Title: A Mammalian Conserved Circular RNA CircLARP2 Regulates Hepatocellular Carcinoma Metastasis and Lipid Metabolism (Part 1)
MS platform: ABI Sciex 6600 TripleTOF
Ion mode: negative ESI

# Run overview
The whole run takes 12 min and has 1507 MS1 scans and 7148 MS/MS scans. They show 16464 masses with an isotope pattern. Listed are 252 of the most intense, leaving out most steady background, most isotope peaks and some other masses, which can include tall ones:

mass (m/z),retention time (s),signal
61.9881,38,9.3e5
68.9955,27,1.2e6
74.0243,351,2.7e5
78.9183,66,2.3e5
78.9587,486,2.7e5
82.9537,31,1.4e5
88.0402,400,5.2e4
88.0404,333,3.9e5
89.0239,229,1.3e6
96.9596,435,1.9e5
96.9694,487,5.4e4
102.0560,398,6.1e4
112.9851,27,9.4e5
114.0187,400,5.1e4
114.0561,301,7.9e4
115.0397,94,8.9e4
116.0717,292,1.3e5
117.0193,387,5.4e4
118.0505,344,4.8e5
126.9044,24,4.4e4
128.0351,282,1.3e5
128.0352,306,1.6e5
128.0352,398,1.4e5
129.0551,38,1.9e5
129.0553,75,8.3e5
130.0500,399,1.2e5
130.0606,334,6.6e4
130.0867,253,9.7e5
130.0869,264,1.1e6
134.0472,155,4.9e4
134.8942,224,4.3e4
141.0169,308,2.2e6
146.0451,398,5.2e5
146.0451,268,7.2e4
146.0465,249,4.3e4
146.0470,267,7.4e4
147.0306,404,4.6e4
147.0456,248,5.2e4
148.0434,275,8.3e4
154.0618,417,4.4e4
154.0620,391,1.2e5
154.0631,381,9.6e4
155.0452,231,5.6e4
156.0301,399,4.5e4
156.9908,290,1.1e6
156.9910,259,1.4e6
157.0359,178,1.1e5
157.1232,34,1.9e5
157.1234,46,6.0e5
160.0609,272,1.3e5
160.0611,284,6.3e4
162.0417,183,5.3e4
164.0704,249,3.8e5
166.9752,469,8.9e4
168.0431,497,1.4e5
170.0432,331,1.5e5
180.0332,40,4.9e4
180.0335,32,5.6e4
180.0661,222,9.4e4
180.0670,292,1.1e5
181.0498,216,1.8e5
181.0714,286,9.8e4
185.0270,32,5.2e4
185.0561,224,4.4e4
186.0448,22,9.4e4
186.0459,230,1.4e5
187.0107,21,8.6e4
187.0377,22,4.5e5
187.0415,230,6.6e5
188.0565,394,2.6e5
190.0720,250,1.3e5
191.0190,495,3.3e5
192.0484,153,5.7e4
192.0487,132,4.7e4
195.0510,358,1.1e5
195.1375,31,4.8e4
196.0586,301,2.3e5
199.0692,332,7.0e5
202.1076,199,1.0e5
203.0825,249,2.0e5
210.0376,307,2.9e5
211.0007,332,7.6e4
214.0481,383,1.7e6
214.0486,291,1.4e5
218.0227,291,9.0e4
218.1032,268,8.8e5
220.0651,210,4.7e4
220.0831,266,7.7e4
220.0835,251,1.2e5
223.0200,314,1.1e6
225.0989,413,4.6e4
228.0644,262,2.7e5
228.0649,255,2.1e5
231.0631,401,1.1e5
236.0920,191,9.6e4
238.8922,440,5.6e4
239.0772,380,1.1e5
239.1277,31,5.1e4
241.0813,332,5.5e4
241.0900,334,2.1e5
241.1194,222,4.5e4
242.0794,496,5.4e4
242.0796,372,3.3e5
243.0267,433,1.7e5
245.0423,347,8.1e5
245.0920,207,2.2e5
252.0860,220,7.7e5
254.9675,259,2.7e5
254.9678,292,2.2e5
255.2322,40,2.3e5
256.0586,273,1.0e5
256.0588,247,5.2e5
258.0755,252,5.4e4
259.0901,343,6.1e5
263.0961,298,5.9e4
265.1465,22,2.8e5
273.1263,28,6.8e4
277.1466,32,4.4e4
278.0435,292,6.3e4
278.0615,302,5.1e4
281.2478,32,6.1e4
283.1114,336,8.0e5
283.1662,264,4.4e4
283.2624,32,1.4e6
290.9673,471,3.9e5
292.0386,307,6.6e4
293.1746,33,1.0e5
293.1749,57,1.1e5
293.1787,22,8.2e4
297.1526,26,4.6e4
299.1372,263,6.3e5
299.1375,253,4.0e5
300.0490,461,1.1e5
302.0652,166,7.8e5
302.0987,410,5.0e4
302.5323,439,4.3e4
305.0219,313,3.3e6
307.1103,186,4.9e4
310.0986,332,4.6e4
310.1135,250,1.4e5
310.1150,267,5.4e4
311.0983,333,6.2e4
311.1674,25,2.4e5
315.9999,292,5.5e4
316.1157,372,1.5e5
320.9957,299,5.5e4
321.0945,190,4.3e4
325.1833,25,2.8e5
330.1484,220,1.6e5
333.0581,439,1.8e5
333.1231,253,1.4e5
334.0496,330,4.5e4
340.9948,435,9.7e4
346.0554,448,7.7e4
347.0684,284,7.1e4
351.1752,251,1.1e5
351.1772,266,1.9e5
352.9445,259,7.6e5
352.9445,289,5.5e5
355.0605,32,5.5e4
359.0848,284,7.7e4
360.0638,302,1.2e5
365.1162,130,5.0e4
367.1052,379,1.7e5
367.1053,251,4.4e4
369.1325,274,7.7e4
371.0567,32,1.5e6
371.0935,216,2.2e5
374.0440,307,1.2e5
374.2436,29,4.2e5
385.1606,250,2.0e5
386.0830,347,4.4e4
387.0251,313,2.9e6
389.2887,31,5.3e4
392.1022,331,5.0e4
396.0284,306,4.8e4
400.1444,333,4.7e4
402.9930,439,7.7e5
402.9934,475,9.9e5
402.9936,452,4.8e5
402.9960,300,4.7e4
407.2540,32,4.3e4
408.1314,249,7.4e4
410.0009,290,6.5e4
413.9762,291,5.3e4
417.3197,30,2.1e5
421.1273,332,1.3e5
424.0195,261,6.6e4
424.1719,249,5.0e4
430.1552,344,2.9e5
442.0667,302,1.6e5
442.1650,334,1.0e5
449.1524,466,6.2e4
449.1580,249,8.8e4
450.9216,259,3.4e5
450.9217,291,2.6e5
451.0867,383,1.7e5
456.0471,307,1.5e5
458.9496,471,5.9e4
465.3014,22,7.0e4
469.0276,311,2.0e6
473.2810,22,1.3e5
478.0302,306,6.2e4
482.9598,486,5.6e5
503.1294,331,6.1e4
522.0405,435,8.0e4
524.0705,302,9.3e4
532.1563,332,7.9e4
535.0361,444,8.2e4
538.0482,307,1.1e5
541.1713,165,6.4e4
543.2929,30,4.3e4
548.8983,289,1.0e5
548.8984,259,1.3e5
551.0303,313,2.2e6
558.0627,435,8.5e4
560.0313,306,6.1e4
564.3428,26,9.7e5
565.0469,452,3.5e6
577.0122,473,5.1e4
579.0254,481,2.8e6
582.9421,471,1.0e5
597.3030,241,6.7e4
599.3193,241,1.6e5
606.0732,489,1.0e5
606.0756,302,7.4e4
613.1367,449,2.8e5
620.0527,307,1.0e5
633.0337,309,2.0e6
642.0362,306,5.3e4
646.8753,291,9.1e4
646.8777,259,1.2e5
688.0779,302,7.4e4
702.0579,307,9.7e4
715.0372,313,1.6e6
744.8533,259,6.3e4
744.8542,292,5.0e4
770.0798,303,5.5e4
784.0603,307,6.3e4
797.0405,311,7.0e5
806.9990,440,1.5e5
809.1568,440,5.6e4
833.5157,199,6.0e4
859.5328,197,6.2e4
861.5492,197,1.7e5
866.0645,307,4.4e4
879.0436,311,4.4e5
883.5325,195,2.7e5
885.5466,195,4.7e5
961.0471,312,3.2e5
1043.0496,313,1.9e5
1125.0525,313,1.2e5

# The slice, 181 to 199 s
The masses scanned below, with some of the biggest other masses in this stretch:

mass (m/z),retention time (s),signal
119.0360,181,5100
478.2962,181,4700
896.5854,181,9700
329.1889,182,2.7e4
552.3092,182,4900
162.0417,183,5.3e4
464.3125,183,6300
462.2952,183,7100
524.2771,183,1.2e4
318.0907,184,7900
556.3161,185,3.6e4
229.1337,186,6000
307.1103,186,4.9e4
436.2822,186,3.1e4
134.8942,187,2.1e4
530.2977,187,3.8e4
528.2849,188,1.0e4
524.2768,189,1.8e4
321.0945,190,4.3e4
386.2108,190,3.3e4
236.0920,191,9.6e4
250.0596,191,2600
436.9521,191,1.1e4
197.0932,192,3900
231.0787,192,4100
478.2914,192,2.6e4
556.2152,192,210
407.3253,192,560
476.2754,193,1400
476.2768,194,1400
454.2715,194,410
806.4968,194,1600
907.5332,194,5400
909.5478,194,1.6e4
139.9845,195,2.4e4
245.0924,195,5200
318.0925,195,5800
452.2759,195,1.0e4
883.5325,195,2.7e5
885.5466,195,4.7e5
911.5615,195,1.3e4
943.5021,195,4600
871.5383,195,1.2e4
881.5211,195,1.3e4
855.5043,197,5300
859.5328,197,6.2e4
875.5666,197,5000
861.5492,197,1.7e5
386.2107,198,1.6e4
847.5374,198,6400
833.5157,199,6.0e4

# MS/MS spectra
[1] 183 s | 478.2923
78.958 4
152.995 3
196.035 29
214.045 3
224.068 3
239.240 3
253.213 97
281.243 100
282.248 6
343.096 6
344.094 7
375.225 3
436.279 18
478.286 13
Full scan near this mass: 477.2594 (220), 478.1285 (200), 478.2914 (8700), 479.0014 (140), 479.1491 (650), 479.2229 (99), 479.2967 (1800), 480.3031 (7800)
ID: C23H45NO7P-; most likely C23H46NO7P as [M-H]-. No structure assigned.

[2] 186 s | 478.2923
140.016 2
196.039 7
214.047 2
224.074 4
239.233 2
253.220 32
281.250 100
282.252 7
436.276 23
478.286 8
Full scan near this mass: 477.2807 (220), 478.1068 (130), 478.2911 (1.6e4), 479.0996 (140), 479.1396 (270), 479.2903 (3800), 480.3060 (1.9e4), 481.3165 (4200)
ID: lysophosphatidylethanolamine; LPE 18:1; C23H46NO7P; [M-H]-.
Peak formulas, by exact mass: m/z 253.220 C16H29O2- | m/z 281.250 C18H33O2- (loss of C5H12NO5P)

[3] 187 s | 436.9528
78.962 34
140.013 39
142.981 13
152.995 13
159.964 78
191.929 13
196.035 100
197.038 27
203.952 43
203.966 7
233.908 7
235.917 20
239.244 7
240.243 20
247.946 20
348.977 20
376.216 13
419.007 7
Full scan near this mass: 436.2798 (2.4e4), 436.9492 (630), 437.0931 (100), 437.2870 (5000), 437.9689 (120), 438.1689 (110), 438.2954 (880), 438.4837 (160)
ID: Likely inorganic or metal-containing ion. This scan alone may not settle the call. The spectrum may be mixed.

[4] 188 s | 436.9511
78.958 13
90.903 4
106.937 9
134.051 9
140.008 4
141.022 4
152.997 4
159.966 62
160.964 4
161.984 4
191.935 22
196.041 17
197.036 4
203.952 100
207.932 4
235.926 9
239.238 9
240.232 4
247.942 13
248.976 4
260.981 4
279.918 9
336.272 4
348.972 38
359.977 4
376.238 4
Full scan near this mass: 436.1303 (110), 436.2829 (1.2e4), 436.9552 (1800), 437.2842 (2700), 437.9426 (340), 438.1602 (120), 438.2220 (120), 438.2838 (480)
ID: Likely inorganic or metal-containing ion. The spectrum may be mixed.

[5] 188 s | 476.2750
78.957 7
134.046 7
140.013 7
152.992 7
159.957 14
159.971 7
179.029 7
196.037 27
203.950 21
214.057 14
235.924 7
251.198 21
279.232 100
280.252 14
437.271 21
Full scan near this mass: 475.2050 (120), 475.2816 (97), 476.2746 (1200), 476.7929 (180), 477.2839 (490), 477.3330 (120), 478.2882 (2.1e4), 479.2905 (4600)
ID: Tentatively the lipid LPE 18:2 (C23H44NO7P, [M-H]-).
Peak formulas, by exact mass: m/z 134.046 C4H8NO4- | m/z 196.037 C5H11NO5P- | m/z 279.232 C18H31O2- (loss of C5H12NO5P) | m/z 437.271 C21H42O7P- (loss of C2HN)

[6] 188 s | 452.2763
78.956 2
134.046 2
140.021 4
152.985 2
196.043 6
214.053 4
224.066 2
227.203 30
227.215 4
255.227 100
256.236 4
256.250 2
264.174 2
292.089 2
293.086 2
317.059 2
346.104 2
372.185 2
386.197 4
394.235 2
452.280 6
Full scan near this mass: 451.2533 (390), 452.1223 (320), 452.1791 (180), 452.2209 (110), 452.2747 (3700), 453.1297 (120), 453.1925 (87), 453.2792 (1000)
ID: Probably LPE 16:0, C21H44NO7P, as [M-H]-.
Peak formulas, by exact mass: m/z 227.203 C14H27O2- | m/z 452.280 C21H43NO7P- (precursor)

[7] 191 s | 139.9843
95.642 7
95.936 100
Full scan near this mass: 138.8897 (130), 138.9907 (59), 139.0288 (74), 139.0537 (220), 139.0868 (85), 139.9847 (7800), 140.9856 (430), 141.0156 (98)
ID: C2H6NO2S2-; most likely C2H7NO2S2 as [M-H]-. No structure assigned. This scan alone may not settle the call.
Possible structures for C2H7NO2S2 [M-H]- (probability): [hydroxysulfonothioyl(methyl)amino]methane, CN(C)S(=O)(O)=S 46% | Thiotaurine, NCCS(=O)(O)=S 11% | (hydroxysulfonothioylamino)ethane, CCNS(=O)(O)=S 4% | not listed 39%

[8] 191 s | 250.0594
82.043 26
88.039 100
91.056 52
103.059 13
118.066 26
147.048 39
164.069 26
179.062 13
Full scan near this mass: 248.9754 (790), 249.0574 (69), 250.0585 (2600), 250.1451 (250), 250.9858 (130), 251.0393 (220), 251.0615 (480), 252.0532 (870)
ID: Fragments with one fitting formula: 118.066 C8H8N-, 88.039 C3H6NO2-. Tentative formulas, best first: C9H16NO3S2- 0.25. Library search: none.

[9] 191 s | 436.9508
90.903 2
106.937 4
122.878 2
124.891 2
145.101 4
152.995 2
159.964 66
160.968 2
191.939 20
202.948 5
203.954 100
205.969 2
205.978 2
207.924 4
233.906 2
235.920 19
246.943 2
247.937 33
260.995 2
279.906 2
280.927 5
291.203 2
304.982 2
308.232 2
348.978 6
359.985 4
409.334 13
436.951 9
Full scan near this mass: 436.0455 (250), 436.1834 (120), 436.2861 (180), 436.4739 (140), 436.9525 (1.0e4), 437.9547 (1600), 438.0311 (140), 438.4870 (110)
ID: Likely inorganic or metal-containing ion.

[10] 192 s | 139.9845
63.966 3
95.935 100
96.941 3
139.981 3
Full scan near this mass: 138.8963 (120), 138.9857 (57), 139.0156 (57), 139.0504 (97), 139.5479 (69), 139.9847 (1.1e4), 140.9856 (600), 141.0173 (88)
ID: C2H6NO2S2-; most likely C2H7NO2S2 as [M-H]-. No structure assigned. Likely class: Sulfonyls.
Possible structures for C2H7NO2S2 [M-H]- (probability): Thiotaurine, NCCS(=O)(O)=S 22% | [hydroxysulfonothioyl(methyl)amino]methane, CN(C)S(=O)(O)=S 6% | 1-hydroxysulfonothioylethanamine, CC(N)S(=O)(O)=S 3% | not listed 69%

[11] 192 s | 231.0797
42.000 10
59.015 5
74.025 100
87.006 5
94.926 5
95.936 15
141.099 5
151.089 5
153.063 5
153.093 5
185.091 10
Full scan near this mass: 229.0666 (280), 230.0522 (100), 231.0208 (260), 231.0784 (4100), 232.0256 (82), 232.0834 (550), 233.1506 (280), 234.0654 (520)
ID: C9H15N2O3S-; most likely C9H16N2O3S as [M-H]-. No structure assigned.
Peak formulas, by exact mass: m/z 42.000 CNO- (loss of C8H15NO2S) | m/z 59.015 C2H3O2- (loss of C7H12N2OS) | m/z 74.025 C2H4NO2- (loss of C7H11NOS) | m/z 153.093 C9H13O2- (loss of H2N2OS)
Possible structures for C9H16N2O3S [M-H]- (probability): CCCC1NC(C(=O)NCC(=O)O)CS1 (in silico) 9% | CC(C)C1NC(C(=O)NCC(=O)O)CS1 (in silico) 5% | CC1NC(C(=O)NCC(=O)O)C(C)(C)S1 (in silico) 3% | not listed 83%

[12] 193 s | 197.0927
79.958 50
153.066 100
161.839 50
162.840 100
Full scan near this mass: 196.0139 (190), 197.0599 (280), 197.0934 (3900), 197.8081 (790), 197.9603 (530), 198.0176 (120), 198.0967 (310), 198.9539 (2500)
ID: Best ion formula, uncertain: C9H13N2O3-. Much of the strong signal is not assigned to this ion.

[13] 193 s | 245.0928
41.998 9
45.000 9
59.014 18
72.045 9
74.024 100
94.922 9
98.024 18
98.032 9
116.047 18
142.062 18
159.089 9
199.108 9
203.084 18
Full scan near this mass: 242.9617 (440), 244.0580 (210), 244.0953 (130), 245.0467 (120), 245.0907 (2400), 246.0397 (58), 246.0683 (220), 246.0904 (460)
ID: C13H14N2O3, [M-H]-: N-Acetyltryptophan or an isomer (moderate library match). C(c1c[nH]c2ccccc12)C(N=C(C)O)C(=O)O.
Peak formulas, by exact mass: m/z 41.998 CNO- | m/z 72.045 C3H6NO- (loss of C10H7NO2) | m/z 74.024 C2H4NO2- (loss of C11H9NO) | m/z 98.024 C4H4NO2- (loss of C9H9NO) | m/z 203.084 C11H11N2O2- (loss of C2H2O)

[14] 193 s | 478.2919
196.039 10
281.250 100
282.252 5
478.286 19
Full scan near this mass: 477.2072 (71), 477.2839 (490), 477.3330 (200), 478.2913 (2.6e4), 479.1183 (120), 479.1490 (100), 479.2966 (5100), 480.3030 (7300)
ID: Level 3: LPE 18:1 | C23H46NO7P | [M-H]-.
Peak formulas, by exact mass: m/z 281.250 C18H33O2- (loss of C5H12NO5P)

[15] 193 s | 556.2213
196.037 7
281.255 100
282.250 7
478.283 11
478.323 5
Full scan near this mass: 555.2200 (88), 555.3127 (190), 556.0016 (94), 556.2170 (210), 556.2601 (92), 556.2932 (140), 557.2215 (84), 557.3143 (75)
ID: Tentative formulas, best first: C26H40NO8P2- 0.18. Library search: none. The spectrum may be mixed.

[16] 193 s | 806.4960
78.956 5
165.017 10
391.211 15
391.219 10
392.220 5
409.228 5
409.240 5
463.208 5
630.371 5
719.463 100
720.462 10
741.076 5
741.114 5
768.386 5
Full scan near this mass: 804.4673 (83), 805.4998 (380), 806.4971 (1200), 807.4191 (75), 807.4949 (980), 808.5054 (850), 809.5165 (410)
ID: C44H73NO10P-; most likely C44H74NO10P as [M-H]-. No structure assigned.
Peak formulas, by exact mass: m/z 463.208 C21H36O9P- | m/z 630.371 C32H57NO9P- (loss of C12H16O) | m/z 719.463 C41H68O8P- (loss of C3H5NO2)

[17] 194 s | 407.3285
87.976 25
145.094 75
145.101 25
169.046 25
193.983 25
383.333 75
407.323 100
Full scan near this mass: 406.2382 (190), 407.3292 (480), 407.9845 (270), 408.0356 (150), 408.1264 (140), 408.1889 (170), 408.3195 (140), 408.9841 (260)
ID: Best ion formula, uncertain: C24H43N2O3-. Much of the strong signal is not assigned to this ion. The spectrum may be mixed.

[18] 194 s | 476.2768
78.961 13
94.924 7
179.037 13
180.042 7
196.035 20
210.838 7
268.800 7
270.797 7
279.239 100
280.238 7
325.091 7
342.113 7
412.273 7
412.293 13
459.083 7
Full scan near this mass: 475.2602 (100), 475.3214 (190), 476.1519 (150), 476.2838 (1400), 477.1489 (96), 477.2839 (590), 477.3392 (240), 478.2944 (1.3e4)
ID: Best ion formula, uncertain: C23H43NO7P-.

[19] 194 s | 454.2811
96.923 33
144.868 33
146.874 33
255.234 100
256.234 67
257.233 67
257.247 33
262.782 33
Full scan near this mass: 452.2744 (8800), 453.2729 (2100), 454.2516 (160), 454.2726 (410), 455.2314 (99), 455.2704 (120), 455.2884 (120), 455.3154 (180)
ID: Tentatively the lipid LPE 16:0 (C21H44NO7P, [M-H]-). The selected precursor is its M+2 isotope peak.

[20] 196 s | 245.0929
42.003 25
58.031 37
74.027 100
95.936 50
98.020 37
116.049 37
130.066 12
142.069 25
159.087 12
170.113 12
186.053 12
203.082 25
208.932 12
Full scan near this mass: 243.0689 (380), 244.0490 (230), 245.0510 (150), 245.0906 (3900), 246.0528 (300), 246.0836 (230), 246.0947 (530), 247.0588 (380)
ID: Ion formula C13H13N2O3-; adduct and structure open. This scan alone may not settle the call. Much of the strong signal is not assigned to this ion.

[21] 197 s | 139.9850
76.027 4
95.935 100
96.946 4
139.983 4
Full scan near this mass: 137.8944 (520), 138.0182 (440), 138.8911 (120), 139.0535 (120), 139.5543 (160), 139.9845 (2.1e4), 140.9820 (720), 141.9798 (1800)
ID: C2H6NO2S2-; most likely C2H7NO2S2 as [M-H]-. No structure assigned. This scan alone may not settle the call.
Possible structures for C2H7NO2S2 [M-H]- (probability): [hydroxysulfonothioyl(methyl)amino]methane, CN(C)S(=O)(O)=S 46% | Thiotaurine, NCCS(=O)(O)=S 11% | (hydroxysulfonothioylamino)ethane, CCNS(=O)(O)=S 4% | not listed 39%

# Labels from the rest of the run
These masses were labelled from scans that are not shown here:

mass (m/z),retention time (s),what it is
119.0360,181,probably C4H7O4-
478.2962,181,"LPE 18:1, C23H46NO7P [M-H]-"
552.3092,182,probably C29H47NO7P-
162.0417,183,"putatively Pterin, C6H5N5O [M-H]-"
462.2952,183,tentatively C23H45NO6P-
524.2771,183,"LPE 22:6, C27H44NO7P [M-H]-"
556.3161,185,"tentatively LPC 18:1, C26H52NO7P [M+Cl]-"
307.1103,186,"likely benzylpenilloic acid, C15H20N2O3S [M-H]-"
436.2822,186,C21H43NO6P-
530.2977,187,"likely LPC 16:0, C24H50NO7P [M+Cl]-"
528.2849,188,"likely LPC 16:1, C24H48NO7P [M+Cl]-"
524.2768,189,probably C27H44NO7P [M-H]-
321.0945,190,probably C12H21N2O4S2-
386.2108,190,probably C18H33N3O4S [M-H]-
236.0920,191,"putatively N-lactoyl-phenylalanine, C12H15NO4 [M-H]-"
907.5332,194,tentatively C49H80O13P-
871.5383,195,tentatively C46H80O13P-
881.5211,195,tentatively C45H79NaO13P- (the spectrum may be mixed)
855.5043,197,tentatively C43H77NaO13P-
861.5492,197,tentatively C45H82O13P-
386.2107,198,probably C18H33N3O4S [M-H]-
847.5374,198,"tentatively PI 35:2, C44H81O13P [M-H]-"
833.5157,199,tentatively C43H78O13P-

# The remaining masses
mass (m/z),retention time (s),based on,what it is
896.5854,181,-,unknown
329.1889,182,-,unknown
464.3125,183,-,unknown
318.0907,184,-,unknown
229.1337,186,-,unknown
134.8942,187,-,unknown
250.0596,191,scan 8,unknown
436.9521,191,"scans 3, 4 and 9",probably an inorganic or metal-containing ion
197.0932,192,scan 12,tentatively C9H13N2O3- (the spectrum may be mixed)
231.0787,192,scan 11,probably C9H16N2O3S [M-H]-
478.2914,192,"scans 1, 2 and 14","LPE 18:1, C23H46NO7P [M-H]-"
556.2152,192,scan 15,unknown
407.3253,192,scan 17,tentatively C24H43N2O3- (the spectrum may be mixed)
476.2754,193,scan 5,"tentatively LPE 18:2, C23H44NO7P [M-H]-"
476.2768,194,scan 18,tentatively C23H43NO7P-
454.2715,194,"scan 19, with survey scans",probably an isotope peak of 452.2759
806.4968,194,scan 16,probably C44H74NO10P [M-H]-
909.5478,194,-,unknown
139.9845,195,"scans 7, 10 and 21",probably C2H7NO2S2 [M-H]-
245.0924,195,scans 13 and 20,"tentatively N-Acetyltryptophan or an isomer, C13H14N2O3 [M-H]-"
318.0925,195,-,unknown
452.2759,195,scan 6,"likely LPE 16:0, C21H44NO7P [M-H]-"
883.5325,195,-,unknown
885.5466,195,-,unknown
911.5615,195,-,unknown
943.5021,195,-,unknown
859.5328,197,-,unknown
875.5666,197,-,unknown